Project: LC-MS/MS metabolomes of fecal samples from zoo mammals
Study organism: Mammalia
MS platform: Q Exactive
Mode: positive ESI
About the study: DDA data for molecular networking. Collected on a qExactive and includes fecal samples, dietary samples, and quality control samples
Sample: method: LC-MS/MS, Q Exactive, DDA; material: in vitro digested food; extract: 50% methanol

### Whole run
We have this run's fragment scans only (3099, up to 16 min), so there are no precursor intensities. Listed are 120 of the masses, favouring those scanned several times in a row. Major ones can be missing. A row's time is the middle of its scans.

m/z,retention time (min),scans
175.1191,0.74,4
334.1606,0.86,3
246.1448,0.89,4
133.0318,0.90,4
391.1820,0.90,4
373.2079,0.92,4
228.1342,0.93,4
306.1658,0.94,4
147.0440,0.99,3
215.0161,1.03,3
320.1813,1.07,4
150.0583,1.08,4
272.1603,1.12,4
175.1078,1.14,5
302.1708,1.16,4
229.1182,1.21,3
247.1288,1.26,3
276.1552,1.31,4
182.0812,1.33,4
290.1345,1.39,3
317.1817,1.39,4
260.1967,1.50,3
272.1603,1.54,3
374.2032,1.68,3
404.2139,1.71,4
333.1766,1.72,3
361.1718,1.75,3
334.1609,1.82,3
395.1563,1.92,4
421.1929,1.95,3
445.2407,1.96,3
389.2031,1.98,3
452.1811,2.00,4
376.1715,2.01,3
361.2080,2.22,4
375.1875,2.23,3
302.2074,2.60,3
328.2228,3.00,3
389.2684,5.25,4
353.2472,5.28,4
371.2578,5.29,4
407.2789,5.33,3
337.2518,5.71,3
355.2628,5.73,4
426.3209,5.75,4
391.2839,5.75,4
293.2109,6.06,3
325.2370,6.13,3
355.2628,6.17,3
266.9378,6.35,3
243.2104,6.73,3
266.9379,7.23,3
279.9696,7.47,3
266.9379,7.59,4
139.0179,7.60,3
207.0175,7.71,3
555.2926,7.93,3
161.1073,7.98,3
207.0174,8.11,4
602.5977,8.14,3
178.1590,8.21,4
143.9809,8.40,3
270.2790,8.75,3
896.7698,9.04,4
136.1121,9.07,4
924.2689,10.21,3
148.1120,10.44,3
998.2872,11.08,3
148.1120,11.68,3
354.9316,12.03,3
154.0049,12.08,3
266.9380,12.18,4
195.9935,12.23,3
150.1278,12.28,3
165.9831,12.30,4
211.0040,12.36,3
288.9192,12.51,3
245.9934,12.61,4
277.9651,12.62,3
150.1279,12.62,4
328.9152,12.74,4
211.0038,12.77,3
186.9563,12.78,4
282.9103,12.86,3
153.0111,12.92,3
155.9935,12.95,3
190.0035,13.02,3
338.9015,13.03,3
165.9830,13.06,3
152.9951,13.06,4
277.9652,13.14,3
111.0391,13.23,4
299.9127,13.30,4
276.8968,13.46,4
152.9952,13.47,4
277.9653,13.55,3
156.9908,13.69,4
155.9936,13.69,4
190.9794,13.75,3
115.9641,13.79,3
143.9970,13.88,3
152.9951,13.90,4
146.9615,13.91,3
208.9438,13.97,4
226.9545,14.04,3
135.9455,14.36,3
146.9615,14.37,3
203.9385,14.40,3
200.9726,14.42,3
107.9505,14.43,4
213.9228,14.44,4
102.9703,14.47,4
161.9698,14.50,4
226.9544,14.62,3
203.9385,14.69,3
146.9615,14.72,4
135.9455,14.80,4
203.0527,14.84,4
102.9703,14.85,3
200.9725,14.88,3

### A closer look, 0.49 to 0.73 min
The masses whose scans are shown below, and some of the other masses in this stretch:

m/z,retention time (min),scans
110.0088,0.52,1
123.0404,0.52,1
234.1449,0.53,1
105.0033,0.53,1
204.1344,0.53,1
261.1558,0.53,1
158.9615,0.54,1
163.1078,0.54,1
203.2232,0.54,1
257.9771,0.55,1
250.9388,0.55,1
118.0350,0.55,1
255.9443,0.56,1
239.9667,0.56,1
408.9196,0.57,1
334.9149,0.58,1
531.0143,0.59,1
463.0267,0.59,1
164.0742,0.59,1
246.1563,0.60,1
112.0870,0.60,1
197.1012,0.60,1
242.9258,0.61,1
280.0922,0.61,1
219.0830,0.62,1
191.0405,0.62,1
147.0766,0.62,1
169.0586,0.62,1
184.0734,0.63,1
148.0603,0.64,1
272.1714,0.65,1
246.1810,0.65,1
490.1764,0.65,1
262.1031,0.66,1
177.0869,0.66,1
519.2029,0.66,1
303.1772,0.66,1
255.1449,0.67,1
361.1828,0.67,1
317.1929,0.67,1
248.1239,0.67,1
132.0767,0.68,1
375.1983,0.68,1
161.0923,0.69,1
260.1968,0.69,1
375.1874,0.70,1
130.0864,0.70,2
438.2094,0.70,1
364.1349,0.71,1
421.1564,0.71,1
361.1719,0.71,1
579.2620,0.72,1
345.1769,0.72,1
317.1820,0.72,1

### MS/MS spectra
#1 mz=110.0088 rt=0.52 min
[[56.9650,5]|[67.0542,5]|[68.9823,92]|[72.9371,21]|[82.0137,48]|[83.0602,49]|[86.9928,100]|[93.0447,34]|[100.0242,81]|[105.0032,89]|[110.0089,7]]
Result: Probably not a sample metabolite as such: magnesium adduct ion, MgC3H4NO2+.

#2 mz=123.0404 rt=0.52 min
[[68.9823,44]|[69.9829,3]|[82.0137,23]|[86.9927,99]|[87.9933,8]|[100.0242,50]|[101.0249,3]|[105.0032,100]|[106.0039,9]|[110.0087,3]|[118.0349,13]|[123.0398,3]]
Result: Probably not a sample metabolite as such: magnesium adduct ion, MgC4H7N2O+. A better scan would help confirm this.

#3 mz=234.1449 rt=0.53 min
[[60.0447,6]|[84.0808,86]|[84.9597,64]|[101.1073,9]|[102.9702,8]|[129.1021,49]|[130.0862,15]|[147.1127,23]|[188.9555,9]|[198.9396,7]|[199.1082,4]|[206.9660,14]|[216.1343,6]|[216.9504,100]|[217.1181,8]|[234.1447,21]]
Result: Ion C9H20N3O4+, likely [M+H]+ of C9H19N3O4; structure open.

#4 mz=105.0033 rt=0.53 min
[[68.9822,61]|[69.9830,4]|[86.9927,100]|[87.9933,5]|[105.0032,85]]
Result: Precursor loses H2O to 86.9927, 2 H2O to 68.9822.

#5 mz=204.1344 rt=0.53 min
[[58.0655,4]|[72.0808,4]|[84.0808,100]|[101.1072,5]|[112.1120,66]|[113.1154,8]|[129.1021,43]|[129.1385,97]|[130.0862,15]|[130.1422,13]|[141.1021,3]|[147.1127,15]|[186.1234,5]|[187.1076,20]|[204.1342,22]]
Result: Likely GK dipeptide, NCCCCC(NC(=O)CN)C(=O)O or a close isomer (C8H17N3O3, [M+H]+). Likely class: Carboxylic acids and derivatives.
Annotated peaks: 84.0808 C5H10N+; 101.1072 C5H13N2+; 112.1120 C7H14N+ (CH4N2O3 lost); 129.1021 C6H13N2O+ (C2H5NO2 lost); 129.1385 C7H17N2+ (CHNO3 lost); 130.0862 C6H12NO2+ (C2H6N2O lost); 147.1127 C6H15N2O2+ (C2H3NO lost); 186.1234 C8H16N3O2+ (H2O lost); 187.1076 C8H15N2O3+ (NH3 lost); 204.1342 precursor

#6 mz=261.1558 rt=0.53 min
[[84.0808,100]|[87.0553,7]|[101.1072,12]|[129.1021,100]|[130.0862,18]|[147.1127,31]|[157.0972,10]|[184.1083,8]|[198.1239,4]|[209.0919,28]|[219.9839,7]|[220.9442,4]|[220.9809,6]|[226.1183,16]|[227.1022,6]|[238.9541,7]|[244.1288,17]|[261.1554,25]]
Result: Tentatively Asparaginyl-Lysine, NCCCCC(NC(=O)C(N)CC(N)=O)C(=O)O or a related isomer (C10H20N4O4, [M+H]+). Likely class: Carboxylic acids and derivatives.
Annotated peaks: 84.0808 C5H10N+; 87.0553 C3H7N2O+; 101.1072 C5H13N2+; 129.1021 C6H13N2O+; 130.0862 C6H12NO2+; 147.1127 C6H15N2O2+; 157.0972 C7H13N2O2+; 184.1083 C8H14N3O2+ (C2H7NO2 lost); 198.1239 C9H16N3O2+ (CH5NO2 lost); 226.1183 C10H16N3O3+ (H2O + NH3 lost); 244.1288 C10H18N3O4+ (NH3 lost); 261.1554 precursor

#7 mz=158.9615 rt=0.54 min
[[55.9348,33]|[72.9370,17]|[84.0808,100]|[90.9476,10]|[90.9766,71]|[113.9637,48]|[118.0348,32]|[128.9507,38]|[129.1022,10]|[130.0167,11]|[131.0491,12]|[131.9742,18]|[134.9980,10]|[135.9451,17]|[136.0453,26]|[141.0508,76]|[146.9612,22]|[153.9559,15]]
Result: Likely salt cluster ion. A better scan would help confirm this.

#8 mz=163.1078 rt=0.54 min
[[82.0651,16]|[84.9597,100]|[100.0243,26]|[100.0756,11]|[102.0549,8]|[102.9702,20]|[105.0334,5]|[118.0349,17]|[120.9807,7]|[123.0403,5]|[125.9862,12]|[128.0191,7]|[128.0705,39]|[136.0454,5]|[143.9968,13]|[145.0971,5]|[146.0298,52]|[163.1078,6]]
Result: Composition C6H15N2O3+; not identified further. A better scan would help confirm this. Much of the strong signal is not assigned to this ion.

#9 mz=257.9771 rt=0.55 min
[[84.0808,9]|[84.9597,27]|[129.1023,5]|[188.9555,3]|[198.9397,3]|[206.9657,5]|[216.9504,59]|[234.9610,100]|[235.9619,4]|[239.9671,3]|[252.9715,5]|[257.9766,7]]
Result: Likely inorganic or metal-containing ion.

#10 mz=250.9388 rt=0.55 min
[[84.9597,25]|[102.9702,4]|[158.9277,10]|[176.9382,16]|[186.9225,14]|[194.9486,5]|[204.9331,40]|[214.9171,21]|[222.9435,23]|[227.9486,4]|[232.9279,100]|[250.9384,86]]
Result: Likely inorganic or metal-containing ion.

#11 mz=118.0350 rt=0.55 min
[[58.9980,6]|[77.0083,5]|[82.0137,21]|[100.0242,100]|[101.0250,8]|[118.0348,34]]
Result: Probably not a sample metabolite as such: magnesium adduct ion, MgC2H8NO3+.

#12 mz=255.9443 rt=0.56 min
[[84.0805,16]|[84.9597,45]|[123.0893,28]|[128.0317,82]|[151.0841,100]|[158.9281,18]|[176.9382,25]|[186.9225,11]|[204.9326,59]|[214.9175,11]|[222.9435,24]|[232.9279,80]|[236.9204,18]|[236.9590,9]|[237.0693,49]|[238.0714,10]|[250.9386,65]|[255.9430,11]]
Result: Likely inorganic or metal-containing ion.

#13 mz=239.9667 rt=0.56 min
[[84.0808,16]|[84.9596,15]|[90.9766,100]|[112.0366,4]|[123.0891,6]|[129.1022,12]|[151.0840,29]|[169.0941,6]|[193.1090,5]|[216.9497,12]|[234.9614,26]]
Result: Likely inorganic or metal-containing ion.

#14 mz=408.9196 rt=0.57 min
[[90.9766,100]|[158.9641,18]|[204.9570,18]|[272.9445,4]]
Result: Likely inorganic or metal-containing ion.

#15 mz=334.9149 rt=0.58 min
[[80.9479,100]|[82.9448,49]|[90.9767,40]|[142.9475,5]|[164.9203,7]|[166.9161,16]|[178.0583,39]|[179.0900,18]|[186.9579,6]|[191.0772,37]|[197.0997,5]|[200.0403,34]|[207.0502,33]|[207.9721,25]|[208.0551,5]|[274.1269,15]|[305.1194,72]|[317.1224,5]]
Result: Likely inorganic or metal-containing ion. A better scan would help confirm this.

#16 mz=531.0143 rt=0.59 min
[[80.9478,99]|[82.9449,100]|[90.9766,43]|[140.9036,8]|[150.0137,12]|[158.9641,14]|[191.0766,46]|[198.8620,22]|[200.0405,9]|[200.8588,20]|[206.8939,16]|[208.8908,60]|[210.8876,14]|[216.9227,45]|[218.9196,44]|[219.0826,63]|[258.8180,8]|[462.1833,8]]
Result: Likely inorganic or metal-containing ion.

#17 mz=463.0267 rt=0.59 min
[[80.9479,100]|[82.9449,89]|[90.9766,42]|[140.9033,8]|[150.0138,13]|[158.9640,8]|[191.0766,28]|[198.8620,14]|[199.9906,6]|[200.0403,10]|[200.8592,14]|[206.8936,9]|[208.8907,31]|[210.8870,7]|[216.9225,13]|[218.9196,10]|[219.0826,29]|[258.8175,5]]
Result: Likely inorganic or metal-containing ion.

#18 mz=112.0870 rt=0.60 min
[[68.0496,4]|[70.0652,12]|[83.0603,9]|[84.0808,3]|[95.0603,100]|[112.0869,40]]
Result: Composition C5H10N3+; not identified further.
Annotated peaks: 70.0652 C4H8N+ (CH2N2 lost); 83.0603 C4H7N2+ (CH3N lost); 95.0603 C5H7N2+ (NH3 lost); 112.0869 precursor

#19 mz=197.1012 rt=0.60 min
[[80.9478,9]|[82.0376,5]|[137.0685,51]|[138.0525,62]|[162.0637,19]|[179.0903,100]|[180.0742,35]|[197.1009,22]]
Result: Arginine, C6H14N4O2, [M+Na]+, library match (level 2). SMILES N=C(N)NCCCC(N)C(=O)O Regioisomers cannot be ruled out by MS2. Class: Organic acids and derivatives / Carboxylic acids and derivatives.
Annotated peaks: 137.0685 C5H10N2NaO+ (CH4N2O lost); 138.0525 C5H9NNaO2+ (CH5N3 lost); 179.0903 C6H12N4NaO+ (H2O lost); 180.0742 C6H11N3NaO2+ (NH3 lost); 197.1009 precursor

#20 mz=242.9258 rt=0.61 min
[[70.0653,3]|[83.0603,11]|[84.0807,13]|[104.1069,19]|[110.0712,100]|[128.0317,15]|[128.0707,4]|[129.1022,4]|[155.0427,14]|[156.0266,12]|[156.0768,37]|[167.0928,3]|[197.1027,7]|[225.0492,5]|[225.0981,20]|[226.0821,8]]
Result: Likely inorganic or metal-containing ion. A better scan would help confirm this.

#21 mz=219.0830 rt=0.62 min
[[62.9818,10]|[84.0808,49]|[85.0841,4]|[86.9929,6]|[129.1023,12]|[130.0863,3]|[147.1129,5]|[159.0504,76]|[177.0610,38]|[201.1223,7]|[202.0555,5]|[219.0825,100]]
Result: Comes out with scan 19, and together they fit one molecule, C6H14N4O2, as [M+Na]+ there and [M+2Na-H]+ here. Without that clue: Unassigned.

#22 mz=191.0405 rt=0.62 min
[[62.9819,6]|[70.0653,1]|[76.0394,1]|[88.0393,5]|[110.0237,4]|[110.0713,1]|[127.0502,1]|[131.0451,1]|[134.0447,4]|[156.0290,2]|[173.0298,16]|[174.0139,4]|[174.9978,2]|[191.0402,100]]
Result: Precursor loses NH3 to 174.0139, H2O to 173.0298.

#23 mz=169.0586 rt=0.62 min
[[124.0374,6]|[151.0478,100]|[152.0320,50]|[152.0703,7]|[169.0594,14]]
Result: Glutamine, NC(=O)CCC(N)C(=O)O; C5H10N2O3, [M+Na]+. No standard was run. Likely class: Carboxylic acids and derivatives.
Annotated peaks: 124.0374 C4H7NNaO2+ (CH3NO lost); 151.0478 C5H8N2NaO2+ (H2O lost); 152.0320 C5H7NNaO3+ (NH3 lost); 169.0594 precursor
Chance of each structure for C5H10N2O3 [M+Na]+: Glutamine, NC(=O)CCC(N)C(=O)O 94%; none of these 6%

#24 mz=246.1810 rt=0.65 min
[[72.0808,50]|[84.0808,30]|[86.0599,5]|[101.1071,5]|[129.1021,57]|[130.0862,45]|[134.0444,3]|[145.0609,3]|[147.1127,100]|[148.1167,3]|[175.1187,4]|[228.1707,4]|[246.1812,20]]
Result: Tentatively Valyllysine, CC(C)C(N)C(=O)NC(CCCCN)C(=O)O or a related isomer (C11H23N3O3, [M+H]+). Likely class: Carboxylic acids and derivatives.
Annotated peaks: 72.0808 C4H10N+; 84.0808 C5H10N+; 86.0599 C4H8NO+; 101.1071 C5H13N2+; 129.1021 C6H13N2O+; 130.0862 C6H12NO2+; 147.1127 C6H15N2O2+ (C5H9NO lost); 246.1812 precursor

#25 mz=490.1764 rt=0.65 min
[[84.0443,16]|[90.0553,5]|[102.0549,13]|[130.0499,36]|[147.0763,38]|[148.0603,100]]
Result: Probably not a sample metabolite as such: magnesium adduct ion, MgC17H30N4O11+.

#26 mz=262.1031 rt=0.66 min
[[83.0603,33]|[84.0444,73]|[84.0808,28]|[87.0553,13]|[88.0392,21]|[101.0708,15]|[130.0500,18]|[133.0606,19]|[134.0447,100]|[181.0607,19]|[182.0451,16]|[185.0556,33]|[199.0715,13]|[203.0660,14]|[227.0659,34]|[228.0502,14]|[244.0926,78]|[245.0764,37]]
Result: Tentatively Gln-Asp, NC(=O)CCC(N)C(=O)NC(CC(=O)O)C(=O)O or a related isomer (C9H15N3O6, [M+H]+). Likely class: Carboxylic acids and derivatives.
Annotated peaks: 83.0603 C4H7N2+; 84.0444 C4H6NO+; 84.0808 C5H10N+; 87.0553 C3H7N2O+; 88.0392 C3H6NO2+; 101.0708 C4H9N2O+; 130.0500 C5H8NO3+; 133.0606 C4H9N2O3+; 134.0447 C4H8NO4+; 181.0607 C8H9N2O3+; 182.0451 C8H8NO4+; 185.0556 C7H9N2O4+ (C2H7NO2 lost); 199.0715 C8H11N2O4+ (CH5NO2 lost); 203.0660 C7H11N2O5+ (C2H5NO lost); 227.0659 C9H11N2O5+ (H2O + NH3 lost); 244.0926 C9H14N3O5+ (H2O lost); 245.0764 C9H13N2O6+ (NH3 lost)

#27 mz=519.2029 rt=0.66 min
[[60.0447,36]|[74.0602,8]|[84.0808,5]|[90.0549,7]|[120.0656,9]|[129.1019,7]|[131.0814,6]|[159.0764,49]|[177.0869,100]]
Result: Formula candidates: C18H35N2O15+, score 0.52. Assuming C18H35N2O15+: assigned ions: 177.0869 C6H13N2O4+, 159.0764 C6H11N2O3+, 131.0814 C5H11N2O2+, 129.1019 C6H13N2O+, 120.0656 C4H10NO3+, 90.0549 C3H8NO2+, 84.0808 C5H10N+, 74.0602 C3H8NO+, 60.0447 C2H6NO+.

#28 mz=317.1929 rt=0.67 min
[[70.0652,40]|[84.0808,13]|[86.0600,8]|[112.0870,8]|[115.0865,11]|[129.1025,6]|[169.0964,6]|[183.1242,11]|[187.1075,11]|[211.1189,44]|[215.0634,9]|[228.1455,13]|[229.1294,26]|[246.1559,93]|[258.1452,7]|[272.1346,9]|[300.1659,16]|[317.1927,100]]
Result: Ion C12H25N6O4+, likely [M+H]+ of C12H24N6O4; structure open.
Annotated peaks: 70.0652 C4H8N+; 84.0808 C5H10N+; 86.0600 C4H8NO+; 112.0870 C5H10N3+; 115.0865 C5H11N2O+; 129.1025 C6H13N2O+; 169.0964 C8H13N2O2+; 183.1242 C8H15N4O+; 187.1075 C8H15N2O3+; 211.1189 C9H15N4O2+; 228.1455 C9H18N5O2+ (C3H7NO2 lost); 229.1294 C9H17N4O3+ (C3H8N2O lost); 246.1559 C9H20N5O3+ (C3H5NO lost); 258.1452 C11H20N3O4+ (CH5N3 lost); 272.1346 C10H18N5O4+ (C2H7N lost); 300.1659 C12H22N5O4+ (NH3 lost); 317.1927 precursor

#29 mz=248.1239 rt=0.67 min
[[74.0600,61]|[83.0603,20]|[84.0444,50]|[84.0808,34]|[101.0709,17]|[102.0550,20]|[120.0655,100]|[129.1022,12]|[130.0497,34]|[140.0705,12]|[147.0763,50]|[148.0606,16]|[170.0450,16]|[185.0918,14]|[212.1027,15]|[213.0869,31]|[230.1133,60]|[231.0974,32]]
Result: Tentatively Glutaminyl-threonine, CC(O)C(NC(=O)C(N)CCC(N)=O)C(=O)O or a related isomer (C9H17N3O5, [M+H]+). Likely class: Carboxylic acids and derivatives.
Annotated peaks: 74.0600 C3H8NO+; 83.0603 C4H7N2+; 84.0444 C4H6NO+; 84.0808 C5H10N+; 101.0709 C4H9N2O+; 102.0550 C4H8NO2+; 120.0655 C4H10NO3+; 129.1022 C6H13N2O+; 130.0497 C5H8NO3+; 140.0705 C7H10NO2+; 147.0763 C5H11N2O3+; 148.0606 C5H10NO4+; 170.0450 C7H8NO4+; 185.0918 C8H13N2O3+ (CH5NO2 lost); 212.1027 C9H14N3O3+ (2 H2O lost); 213.0869 C9H13N2O4+ (H2O + NH3 lost); 230.1133 C9H16N3O4+ (H2O lost); 231.0974 C9H15N2O5+ (NH3 lost)

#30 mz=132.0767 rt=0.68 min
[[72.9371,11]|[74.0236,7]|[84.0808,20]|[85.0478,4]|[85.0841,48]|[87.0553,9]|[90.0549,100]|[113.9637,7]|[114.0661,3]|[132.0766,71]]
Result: Ion C4H10N3O2+, likely [M+H]+ of C4H9N3O2; structure open. Likely class: Carboxylic acids and derivatives.
Annotated peaks: 74.0236 C2H4NO2+ (C2H6N2 lost); 87.0553 C3H7N2O+ (CH3NO lost); 90.0549 C3H8NO2+ (CH2N2 lost); 132.0766 precursor
Chance of each structure for C4H9N3O2 [M+H]+: Creatine, CN(CC(=O)O)C(=N)N 24%; 2-carbamimidamidopropanoic acid, CC(NC(=N)N)C(=O)O 10%; none of these 66%

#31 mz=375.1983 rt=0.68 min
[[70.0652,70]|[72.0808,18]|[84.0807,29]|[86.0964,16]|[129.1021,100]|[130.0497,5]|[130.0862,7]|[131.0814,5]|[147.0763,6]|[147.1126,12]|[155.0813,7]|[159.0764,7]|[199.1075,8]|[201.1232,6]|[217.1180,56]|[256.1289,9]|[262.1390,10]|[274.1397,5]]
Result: Best ion formula, uncertain: C14H27N6O6+.
Annotated peaks: 70.0652 C4H8N+; 72.0808 C4H10N+; 84.0807 C5H10N+; 86.0964 C5H12N+; 129.1021 C6H13N2O+; 130.0497 C5H8NO3+; 130.0862 C6H12NO2+; 131.0814 C5H11N2O2+; 147.0763 C5H11N2O3+; 147.1126 C6H15N2O2+; 155.0813 C7H11N2O2+; 159.0764 C6H11N2O3+; 199.1075 C9H15N2O3+; 201.1232 C9H17N2O3+; 217.1180 C9H17N2O4+; 256.1289 C11H18N3O4+; 262.1390 C10H20N3O5+; 274.1397 C11H20N3O5+

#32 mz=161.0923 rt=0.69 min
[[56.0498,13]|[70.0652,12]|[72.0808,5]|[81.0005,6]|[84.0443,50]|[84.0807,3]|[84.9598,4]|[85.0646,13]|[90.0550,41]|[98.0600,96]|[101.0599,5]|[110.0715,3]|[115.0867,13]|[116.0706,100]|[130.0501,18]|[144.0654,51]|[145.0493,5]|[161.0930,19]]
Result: Ion C6H13N2O3+, likely [M+H]+ of C6H12N2O3; structure open. Likely class: Carboxylic acids and derivatives.
Annotated peaks: 56.0498 C3H6N+; 70.0652 C4H8N+ (C2H5NO3 lost); 72.0808 C4H10N+ (C2H3NO3 lost); 84.0443 C4H6NO+ (C2H7NO2 lost); 85.0646 C5H9O+ (CH4N2O2 lost); 90.0550 C3H8NO2+ (C3H5NO lost); 98.0600 C5H8NO+ (CH5NO2 lost); 101.0599 C5H9O2+ (CH4N2O lost); 115.0867 C5H11N2O+ (CH2O2 lost); 116.0706 C5H10NO2+ (CH3NO lost); 130.0501 C5H8NO3+ (CH5N lost); 144.0654 C6H10NO3+ (NH3 lost); 161.0930 precursor

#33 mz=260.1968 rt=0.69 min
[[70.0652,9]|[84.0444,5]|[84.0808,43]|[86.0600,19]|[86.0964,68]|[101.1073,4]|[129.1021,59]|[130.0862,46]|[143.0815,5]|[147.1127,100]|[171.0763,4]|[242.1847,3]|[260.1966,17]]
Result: Ion C12H26N3O3+, likely [M+H]+ of C12H25N3O3; structure open. Likely class: Carboxylic acids and derivatives.
Annotated peaks: 70.0652 C4H8N+; 84.0444 C4H6NO+; 84.0808 C5H10N+; 86.0600 C4H8NO+; 86.0964 C5H12N+; 101.1073 C5H13N2+; 129.1021 C6H13N2O+; 130.0862 C6H12NO2+; 143.0815 C6H11N2O2+; 147.1127 C6H15N2O2+; 260.1966 precursor
Chance of each structure for C12H25N3O3 [M+H]+: isoleucyl-lysine, CCC(C)C(N)C(=O)NC(CCCCN)C(=O)O 20%; leucyllysine, CC(C)CC(N)C(=O)NC(CCCCN)C(=O)O 12%; none of these 68%

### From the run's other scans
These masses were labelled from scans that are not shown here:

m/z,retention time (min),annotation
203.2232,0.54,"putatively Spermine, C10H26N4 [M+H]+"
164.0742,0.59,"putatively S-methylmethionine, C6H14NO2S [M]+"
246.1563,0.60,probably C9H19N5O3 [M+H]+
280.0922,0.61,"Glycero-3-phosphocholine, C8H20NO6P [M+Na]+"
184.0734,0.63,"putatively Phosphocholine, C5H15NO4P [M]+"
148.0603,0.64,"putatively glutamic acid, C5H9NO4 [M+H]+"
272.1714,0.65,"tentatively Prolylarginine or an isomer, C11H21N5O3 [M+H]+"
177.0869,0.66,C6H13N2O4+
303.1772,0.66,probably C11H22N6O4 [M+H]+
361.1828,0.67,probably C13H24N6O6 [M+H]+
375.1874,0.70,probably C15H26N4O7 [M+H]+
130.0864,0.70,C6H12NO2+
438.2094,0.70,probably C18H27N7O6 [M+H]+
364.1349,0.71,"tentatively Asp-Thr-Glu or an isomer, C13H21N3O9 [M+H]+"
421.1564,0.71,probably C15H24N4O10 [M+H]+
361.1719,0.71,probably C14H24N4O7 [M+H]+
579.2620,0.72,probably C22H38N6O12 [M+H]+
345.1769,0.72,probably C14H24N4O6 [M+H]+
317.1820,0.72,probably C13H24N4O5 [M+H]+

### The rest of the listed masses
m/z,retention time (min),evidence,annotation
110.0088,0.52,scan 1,probably a magnesium adduct ion
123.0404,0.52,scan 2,probably a magnesium adduct ion
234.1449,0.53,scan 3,probably C9H19N3O4 [M+H]+
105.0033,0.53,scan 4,unassigned
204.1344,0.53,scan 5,"likely GK dipeptide or an isomer, C8H17N3O3 [M+H]+"
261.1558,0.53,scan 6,"tentatively Asparaginyl-Lysine or an isomer, C10H20N4O4 [M+H]+"
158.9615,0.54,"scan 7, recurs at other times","probably a salt cluster ion (perhaps background, or a peak's tail)"
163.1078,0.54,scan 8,probably C6H15N2O3+ (the spectrum may be mixed)
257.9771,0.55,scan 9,probably an inorganic or metal-containing ion
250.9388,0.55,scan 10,probably an inorganic or metal-containing ion
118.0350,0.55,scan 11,probably a magnesium adduct ion
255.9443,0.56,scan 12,probably an inorganic or metal-containing ion
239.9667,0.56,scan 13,probably an inorganic or metal-containing ion
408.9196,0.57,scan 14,probably an inorganic or metal-containing ion
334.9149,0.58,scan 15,probably an inorganic or metal-containing ion
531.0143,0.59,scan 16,probably an inorganic or metal-containing ion
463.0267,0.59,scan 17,probably an inorganic or metal-containing ion
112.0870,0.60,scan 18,C5H10N3+
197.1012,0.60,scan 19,"putatively Arginine, C6H14N4O2 [M+Na]+"
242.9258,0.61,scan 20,probably an inorganic or metal-containing ion
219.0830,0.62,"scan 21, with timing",probably [M+2Na-H]+ of the molecule that gives 197.1012 (putatively Arginine)
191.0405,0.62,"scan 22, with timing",probably [M+2Na-H]+ of the molecule that gives 169.0586 (Glutamine)
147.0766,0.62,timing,probably [M+H]+ of the molecule that gives 169.0586 (Glutamine)
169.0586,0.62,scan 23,"Glutamine, C5H10N2O3 [M+Na]+"
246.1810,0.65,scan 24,"tentatively Valyllysine or an isomer, C11H23N3O3 [M+H]+"
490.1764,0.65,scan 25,probably a magnesium adduct ion
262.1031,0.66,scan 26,"tentatively Gln-Asp or an isomer, C9H15N3O6 [M+H]+"
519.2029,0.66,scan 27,unassigned
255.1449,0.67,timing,probably [M+H-NH3]+ of the molecule that gives 272.1714 (tentatively Prolylarginine or an isomer)
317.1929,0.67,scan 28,probably C12H24N6O4 [M+H]+
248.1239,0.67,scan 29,"tentatively Glutaminyl-threonine or an isomer, C9H17N3O5 [M+H]+"
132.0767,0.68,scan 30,probably C4H9N3O2 [M+H]+
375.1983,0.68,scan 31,tentatively C14H27N6O6+
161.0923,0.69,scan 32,probably C6H12N2O3 [M+H]+
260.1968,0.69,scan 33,probably C12H25N3O3 [M+H]+

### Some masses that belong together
- At 0.60 min, 2 masses probably come from one molecule, putatively Arginine (C6H14N4O2): 197.1012 [M+Na]+ and 219.0830 [M+2Na-H]+.
- At 0.62 min, 3 masses probably come from one molecule, Glutamine (C5H10N2O3): 169.0586 [M+Na]+, 147.0766 [M+H]+ and 191.0405 [M+2Na-H]+.
- At 0.65 min, 2 masses probably come from one molecule, tentatively Prolylarginine or an isomer (C11H21N5O3): 272.1714 [M+H]+ and 255.1449 [M+H-NH3]+.